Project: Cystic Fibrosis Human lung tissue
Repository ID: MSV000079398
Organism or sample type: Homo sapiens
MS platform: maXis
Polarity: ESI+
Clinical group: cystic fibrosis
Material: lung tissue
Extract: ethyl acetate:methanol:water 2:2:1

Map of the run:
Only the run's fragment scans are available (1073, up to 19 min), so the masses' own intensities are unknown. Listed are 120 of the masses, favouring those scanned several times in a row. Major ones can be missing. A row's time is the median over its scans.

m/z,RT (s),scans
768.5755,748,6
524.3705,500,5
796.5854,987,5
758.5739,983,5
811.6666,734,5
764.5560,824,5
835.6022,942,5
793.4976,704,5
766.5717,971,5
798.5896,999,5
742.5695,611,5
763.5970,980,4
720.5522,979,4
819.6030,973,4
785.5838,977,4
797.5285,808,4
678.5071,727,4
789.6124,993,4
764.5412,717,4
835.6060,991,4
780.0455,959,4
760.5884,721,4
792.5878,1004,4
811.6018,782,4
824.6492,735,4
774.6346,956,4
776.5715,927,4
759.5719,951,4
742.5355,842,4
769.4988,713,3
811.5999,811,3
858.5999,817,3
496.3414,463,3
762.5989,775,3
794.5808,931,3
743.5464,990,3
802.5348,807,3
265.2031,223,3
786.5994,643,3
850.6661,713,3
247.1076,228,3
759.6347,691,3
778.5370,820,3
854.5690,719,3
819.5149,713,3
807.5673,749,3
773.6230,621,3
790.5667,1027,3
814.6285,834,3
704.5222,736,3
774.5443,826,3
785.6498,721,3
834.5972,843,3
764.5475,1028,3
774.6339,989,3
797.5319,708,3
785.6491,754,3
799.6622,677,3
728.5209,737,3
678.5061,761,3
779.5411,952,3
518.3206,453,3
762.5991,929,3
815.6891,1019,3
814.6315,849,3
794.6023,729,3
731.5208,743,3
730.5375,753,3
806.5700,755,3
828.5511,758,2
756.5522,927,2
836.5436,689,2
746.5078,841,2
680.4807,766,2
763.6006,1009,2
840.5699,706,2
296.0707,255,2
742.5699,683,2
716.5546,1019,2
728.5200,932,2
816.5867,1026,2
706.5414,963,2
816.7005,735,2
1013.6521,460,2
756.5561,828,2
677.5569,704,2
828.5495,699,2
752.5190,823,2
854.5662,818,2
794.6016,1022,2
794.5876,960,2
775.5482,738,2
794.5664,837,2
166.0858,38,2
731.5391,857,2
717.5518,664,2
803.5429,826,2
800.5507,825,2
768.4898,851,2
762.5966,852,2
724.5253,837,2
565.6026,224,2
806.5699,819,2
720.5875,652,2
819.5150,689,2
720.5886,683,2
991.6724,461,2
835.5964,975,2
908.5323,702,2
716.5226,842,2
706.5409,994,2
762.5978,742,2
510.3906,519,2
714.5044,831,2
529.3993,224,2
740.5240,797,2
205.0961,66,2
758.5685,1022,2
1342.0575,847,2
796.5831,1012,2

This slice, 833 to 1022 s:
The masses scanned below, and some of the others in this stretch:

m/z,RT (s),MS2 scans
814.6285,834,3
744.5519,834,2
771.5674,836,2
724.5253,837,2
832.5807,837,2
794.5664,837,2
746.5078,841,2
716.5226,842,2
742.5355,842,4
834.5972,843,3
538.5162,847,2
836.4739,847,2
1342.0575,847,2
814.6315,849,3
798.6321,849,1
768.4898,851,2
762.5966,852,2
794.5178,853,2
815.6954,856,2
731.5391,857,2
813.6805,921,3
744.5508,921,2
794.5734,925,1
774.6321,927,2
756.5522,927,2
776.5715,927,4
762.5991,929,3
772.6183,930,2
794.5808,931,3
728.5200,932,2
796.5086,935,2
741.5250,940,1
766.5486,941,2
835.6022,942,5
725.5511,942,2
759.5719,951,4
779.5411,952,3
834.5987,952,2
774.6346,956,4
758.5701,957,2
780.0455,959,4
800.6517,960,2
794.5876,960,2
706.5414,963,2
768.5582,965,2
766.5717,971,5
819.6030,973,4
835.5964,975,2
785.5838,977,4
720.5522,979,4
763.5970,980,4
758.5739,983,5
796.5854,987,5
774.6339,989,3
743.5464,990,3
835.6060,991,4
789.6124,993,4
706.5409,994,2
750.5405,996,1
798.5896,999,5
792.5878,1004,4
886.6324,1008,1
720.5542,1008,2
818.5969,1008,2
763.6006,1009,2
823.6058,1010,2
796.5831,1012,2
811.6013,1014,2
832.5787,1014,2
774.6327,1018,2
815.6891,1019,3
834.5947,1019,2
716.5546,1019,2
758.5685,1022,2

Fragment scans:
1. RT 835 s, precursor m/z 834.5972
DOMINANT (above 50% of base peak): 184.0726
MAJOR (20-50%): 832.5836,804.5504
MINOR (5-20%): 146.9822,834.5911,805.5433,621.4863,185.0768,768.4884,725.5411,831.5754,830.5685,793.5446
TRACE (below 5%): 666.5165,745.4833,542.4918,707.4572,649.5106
C48H85NO8P+; most likely C48H84NO8P as [M+H]+. No structure assigned. (p = 0.90).
Annotated peaks:
542.4918 C36H64NO2+
666.5165 C39H73NO5P+
804.5504 C46H79NO8P+ (loss of C2H6)
834.5911 C48H85NO8P+ (precursor)

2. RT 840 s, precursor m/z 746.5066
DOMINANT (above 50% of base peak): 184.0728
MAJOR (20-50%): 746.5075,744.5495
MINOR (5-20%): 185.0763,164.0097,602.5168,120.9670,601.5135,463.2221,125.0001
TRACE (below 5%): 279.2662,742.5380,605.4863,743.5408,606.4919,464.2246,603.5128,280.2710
Ion formula probably C41H74NNaO7P+. This scan alone may not settle the call. (p = 0.70).
Annotated peaks:
120.9670 C2H2O4P+
463.2221 C23H37NaO6P+
746.5075 C41H74NNaO7P+ (precursor)

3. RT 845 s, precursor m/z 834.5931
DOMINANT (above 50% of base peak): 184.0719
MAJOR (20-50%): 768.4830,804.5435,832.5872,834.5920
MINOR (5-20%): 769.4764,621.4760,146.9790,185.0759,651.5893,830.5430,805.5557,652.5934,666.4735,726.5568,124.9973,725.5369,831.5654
Ion formula probably C48H85NO8P+. This scan alone may not settle the call.

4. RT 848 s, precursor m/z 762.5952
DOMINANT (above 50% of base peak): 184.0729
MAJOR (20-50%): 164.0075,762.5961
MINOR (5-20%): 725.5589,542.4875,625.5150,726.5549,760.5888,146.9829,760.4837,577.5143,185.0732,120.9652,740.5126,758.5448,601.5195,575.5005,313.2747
Likely the lipid PC 34:0 (C42H84NO8P, [M+H]+). (p = 0.89).
Annotated peaks:
313.2747 C19H37O3+
577.5143 C37H69O4+
601.5195 C39H69O4+
762.5961 C42H85NO8P+ (precursor)

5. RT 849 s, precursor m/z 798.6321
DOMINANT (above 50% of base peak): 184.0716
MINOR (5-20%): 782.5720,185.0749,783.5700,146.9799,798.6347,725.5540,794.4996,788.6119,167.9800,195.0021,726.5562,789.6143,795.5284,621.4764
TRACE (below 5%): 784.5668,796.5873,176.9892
C46H89NO7P+; most likely C46H88NO7P as [M+H]+. No structure assigned. (p = 0.74). Likely class: Glycerophospholipids.
Annotated peaks:
725.5540 C42H78O7P+ (loss of C4H11N)
798.6347 C46H89NO7P+ (precursor)

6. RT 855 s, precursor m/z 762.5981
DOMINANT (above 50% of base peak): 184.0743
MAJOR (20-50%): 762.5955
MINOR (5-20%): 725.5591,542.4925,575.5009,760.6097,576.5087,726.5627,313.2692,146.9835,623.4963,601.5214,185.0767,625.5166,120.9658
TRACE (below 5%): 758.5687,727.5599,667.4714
Likely the lipid PC 34:0 (C42H84NO8P, [M+H]+). (p = 0.89).
Annotated peaks:
576.5087 C33H71NO4P+
601.5214 C39H69O4+
623.4963 C34H72O7P+
727.5599 C42H80O7P+ (loss of H2O + NH3)
762.5955 C42H85NO8P+ (precursor)

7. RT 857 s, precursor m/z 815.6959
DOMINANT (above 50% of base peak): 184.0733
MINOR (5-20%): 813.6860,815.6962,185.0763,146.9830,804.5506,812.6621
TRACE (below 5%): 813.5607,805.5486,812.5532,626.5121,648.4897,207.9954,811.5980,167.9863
Likely the lipid SM 42:1;O2 (C47H95N2O6P, [M+H]+). This scan alone may not settle the call. (p = 0.71)

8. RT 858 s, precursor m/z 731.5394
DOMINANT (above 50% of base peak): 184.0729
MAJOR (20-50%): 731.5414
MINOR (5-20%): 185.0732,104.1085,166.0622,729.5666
Likely the lipid PC 32:2 (C40H76NO8P, [M+H]+). The selected precursor is its M+1 isotope peak. (p = 0.83)

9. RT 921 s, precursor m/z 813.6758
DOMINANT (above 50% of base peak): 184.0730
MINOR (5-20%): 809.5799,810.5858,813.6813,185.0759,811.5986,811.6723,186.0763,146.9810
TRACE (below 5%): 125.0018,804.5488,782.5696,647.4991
C47H94N2O6P+; most likely C47H93N2O6P as [M+H]+. No structure assigned. This scan alone may not settle the call. (p = 0.86)

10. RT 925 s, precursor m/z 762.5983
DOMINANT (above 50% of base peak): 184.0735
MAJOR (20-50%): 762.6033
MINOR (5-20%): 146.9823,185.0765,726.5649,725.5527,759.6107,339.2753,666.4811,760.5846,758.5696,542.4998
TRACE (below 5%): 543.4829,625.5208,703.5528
Likely the lipid PC 34:0 (C42H84NO8P, [M+H]+). (p = 0.76)

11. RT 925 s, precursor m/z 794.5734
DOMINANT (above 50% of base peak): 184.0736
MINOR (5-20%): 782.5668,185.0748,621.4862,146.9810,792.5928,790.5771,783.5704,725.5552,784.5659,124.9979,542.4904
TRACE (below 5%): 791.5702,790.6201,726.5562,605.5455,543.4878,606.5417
Ion formula probably C45H81NO8P+.
Annotated peaks:
621.4862 C34H70O7P+
725.5552 C42H78O7P+ (loss of C3H3NO)

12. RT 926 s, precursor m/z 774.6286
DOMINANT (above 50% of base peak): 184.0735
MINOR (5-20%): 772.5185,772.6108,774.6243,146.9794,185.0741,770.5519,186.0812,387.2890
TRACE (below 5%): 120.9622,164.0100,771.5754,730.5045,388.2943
A weak lead: PC O-36:1, C44H88NO7P, [M+H]+. This scan alone may not settle the call. (p = 0.65).
Annotated peaks:
164.0100 C4H7NO4P+
387.2890 C25H39O3+

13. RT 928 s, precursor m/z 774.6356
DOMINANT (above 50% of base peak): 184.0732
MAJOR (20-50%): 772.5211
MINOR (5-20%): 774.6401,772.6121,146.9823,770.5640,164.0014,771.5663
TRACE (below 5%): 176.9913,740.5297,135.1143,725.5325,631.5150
Likely the lipid PC O-36:1 (C44H88NO7P, [M+H]+). (p = 0.73)

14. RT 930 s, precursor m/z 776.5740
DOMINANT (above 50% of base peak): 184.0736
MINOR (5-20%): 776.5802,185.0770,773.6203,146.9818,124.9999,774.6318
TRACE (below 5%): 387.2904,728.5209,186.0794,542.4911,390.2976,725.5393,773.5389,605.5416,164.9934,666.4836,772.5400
Likely the lipid PC 34:1;O (C42H82NO9P, [M+H]+). (p = 0.71).
Annotated peaks:
387.2904 C25H39O3+
728.5209 C40H75NO8P+
776.5802 C42H83NO9P+ (precursor)

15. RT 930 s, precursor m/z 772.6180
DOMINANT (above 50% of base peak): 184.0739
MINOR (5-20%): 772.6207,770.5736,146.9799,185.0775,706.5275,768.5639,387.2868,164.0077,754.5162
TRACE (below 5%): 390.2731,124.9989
Likely the lipid PC O-36:2 (C44H86NO7P, [M+H]+). (p = 0.85).
Annotated peaks:
387.2868 C25H39O3+
772.6207 C44H87NO7P+ (precursor)

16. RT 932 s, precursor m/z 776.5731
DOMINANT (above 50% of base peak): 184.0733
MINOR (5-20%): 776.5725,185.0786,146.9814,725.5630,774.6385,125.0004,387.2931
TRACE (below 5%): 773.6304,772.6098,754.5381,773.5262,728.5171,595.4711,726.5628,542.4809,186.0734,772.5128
A weak lead: PC 34:1;O, C42H82NO9P, [M+H]+. This scan alone may not settle the call. (p = 0.63)

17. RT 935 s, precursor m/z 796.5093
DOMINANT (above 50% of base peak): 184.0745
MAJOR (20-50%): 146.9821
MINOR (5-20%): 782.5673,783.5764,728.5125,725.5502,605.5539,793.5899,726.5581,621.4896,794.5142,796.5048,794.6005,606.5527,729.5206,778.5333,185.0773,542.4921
Ion formula probably C41H76NNaO10P+. This ion alone may not settle the call. (p = 0.74)

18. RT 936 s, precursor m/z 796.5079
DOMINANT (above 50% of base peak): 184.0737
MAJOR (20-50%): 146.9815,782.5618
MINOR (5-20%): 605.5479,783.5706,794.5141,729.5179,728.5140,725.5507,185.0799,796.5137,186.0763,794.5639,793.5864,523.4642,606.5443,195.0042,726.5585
Ion formula probably C41H76NNaO10P+. This ion alone may not settle the call. (p = 0.76)

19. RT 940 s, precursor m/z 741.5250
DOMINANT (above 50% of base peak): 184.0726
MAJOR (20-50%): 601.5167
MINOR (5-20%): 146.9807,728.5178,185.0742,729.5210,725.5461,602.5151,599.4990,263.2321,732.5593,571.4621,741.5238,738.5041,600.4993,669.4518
Ion formula probably C41H75NO8P+. The selected precursor is its M+1 isotope peak. (p = 0.67)

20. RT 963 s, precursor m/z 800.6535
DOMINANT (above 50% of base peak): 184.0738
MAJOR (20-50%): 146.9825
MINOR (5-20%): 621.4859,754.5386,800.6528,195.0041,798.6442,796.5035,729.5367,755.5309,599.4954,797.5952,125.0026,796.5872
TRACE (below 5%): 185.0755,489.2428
C46H91NO7P+; most likely C46H90NO7P as [M+H]+. No structure assigned. (p = 0.91).
Annotated peaks:
195.0041 C5H8O6P+
621.4859 C34H70O7P+
800.6528 C46H91NO7P+ (precursor)

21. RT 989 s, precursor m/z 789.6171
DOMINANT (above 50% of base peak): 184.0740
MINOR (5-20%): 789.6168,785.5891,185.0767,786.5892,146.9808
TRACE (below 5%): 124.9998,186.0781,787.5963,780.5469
A weak lead: PC 36:1, C44H86NO8P, [M+H]+. The selected precursor is its M+1 isotope peak. (p = 0.53)

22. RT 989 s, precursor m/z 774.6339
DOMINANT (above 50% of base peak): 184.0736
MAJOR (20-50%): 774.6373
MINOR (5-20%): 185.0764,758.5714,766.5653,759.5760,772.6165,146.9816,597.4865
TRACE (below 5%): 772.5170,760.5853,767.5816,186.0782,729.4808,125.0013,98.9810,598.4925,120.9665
C44H89NO7P+; most likely C44H88NO7P as [M+H]+. No structure assigned. (p = 0.91).
Annotated peaks:
597.4865 C32H70O7P+
774.6373 C44H89NO7P+ (precursor)

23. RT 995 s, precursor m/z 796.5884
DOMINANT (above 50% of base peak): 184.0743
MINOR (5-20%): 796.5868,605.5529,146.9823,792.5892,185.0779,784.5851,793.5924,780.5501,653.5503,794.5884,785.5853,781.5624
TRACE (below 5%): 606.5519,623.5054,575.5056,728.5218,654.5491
Ion formula probably C45H83NO8P+.
Annotated peaks:
605.5529 C39H73O4+
780.5501 C44H79NO8P+ (loss of CH4)
796.5868 C45H83NO8P+ (precursor)

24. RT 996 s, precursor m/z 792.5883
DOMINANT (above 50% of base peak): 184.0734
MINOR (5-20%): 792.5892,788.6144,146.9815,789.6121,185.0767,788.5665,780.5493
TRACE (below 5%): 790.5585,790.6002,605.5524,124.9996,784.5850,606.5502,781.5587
C46H83NO7P+; most likely C46H82NO7P as [M+H]+. No structure assigned. This scan alone may not settle the call. (p = 0.83)

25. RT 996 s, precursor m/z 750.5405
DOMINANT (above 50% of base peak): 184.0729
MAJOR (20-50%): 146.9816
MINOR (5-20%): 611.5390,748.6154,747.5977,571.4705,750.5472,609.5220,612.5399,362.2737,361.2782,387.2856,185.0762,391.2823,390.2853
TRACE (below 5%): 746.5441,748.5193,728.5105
Ion formula probably C43H77NO7P+. This scan alone may not settle the call. (p = 0.88).
Annotated peaks:
387.2856 C25H39O3+
391.2823 C24H39O4+
571.4705 C37H63O4+
611.5390 C41H71O3+
750.5472 C43H77NO7P+ (precursor)

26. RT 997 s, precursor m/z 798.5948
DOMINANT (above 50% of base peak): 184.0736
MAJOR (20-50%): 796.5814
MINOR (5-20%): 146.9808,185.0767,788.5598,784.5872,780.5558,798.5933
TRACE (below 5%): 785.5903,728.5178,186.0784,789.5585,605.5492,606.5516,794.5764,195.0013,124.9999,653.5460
Ion formula probably C45H83NO8P+.

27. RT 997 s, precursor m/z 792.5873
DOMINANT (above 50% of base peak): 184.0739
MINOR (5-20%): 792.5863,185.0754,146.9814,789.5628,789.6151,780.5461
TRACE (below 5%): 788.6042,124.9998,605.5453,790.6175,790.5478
C46H83NO7P+; most likely C46H82NO7P as [M+H]+. No structure assigned. (p = 0.87)

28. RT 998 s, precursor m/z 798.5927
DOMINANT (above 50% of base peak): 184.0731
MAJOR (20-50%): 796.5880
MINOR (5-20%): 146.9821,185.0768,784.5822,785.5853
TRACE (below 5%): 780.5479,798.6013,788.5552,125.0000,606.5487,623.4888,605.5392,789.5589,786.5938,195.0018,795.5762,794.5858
Ion formula probably C45H83NO8P+.

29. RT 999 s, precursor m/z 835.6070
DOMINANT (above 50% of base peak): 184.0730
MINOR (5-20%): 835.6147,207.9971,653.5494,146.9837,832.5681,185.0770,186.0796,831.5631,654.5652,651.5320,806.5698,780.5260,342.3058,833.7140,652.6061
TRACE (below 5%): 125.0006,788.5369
A weak lead: PC 40:6, C48H84NO8P, [M+H]+. The selected precursor is its M+1 isotope peak. (p = 0.59)

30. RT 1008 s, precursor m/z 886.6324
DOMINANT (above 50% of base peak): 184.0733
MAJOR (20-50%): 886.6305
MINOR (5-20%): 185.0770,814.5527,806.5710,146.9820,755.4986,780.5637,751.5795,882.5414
C52H89NO8P+; most likely C52H88NO8P as [M+H]+. No structure assigned. (p = 0.97). Likely class: Glycerophospholipids.
Annotated peaks:
755.4986 C45H72O7P+
780.5637 C48H79NO5P+
806.5710 C46H81NO8P+ (loss of C6H8)
886.6305 C52H89NO8P+ (precursor)

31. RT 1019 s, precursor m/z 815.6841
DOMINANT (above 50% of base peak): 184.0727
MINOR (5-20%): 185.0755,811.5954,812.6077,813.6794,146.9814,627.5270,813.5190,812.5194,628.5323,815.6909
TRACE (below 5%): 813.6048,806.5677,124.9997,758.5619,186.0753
A weak lead: SM 42:2;O2, C47H93N2O6P, [M+H]+. The selected precursor is its M+2 isotope peak. (p = 0.56)

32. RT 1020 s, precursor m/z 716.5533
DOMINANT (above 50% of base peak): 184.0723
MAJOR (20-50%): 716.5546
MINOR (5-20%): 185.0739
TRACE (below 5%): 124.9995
C40H79NO7P+; most likely C40H78NO7P as [M+H]+. No structure assigned. (p = 0.94)

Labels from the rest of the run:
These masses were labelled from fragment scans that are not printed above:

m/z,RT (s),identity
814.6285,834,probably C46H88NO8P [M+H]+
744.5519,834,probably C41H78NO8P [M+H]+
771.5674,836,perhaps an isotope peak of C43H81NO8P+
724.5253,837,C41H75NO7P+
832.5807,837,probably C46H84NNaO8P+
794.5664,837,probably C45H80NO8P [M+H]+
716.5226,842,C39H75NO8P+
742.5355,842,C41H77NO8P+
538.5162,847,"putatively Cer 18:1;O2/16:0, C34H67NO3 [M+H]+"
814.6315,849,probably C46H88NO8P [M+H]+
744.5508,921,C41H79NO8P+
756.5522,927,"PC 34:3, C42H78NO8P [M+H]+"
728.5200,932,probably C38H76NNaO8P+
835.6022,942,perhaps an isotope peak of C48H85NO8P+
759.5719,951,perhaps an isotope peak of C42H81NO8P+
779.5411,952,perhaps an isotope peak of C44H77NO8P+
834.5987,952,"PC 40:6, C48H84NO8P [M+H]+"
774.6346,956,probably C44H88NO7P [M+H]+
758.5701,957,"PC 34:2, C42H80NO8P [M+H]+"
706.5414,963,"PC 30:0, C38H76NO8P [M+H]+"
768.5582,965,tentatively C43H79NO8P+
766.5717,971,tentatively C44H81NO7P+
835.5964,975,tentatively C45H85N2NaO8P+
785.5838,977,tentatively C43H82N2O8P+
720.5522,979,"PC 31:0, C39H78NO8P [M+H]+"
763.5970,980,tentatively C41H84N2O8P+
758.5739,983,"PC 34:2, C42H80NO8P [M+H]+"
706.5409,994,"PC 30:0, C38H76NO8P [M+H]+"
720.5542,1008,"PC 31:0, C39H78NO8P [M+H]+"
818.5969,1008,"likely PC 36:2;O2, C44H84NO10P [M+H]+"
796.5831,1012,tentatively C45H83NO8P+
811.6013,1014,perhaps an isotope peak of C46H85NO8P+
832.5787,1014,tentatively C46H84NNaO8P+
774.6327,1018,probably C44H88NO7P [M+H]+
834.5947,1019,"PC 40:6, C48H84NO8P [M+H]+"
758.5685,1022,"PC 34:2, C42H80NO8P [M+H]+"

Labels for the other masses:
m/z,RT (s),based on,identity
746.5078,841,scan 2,tentatively C41H74NNaO7P+
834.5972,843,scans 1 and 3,probably C48H84NO8P [M+H]+
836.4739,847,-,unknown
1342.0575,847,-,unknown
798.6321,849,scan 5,probably C46H88NO7P [M+H]+
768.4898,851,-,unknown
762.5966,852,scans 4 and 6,"likely PC 34:0, C42H84NO8P [M+H]+"
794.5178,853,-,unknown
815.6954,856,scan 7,"likely SM 42:1;O2, C47H95N2O6P [M+H]+"
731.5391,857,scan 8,perhaps an isotope peak of C40H77NO8P+
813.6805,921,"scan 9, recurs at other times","probably C47H93N2O6P [M+H]+ (perhaps background, or a peak's tail)"
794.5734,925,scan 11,tentatively C45H81NO8P+
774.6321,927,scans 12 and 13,"likely PC O-36:1, C44H88NO7P [M+H]+"
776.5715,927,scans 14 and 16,"likely PC 34:1;O, C42H82NO9P [M+H]+"
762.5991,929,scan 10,"likely PC 34:0, C42H84NO8P [M+H]+"
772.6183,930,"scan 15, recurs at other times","likely PC O-36:2, C44H86NO7P [M+H]+ (perhaps background, or a peak's tail)"
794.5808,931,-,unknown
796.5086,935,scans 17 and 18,tentatively C41H76NNaO10P+
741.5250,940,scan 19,perhaps an isotope peak of C41H75NO8P+
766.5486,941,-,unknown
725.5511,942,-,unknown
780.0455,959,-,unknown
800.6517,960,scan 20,probably C46H90NO7P [M+H]+
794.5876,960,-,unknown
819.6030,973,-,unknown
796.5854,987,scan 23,tentatively C45H83NO8P+
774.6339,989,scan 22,probably C44H88NO7P [M+H]+
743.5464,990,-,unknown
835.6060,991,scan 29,perhaps an isotope peak of C48H85NO8P+
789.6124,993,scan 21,perhaps an isotope peak of C44H87NO8P+
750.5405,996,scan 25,tentatively C43H77NO7P+
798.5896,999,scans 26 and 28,perhaps an isotope peak of C45H83NO8P+
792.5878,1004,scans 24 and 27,probably C46H82NO7P [M+H]+
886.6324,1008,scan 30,probably C52H88NO8P [M+H]+
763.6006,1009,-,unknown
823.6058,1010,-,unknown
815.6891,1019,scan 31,perhaps an isotope peak of C47H94N2O6P+
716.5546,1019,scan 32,probably C40H78NO7P [M+H]+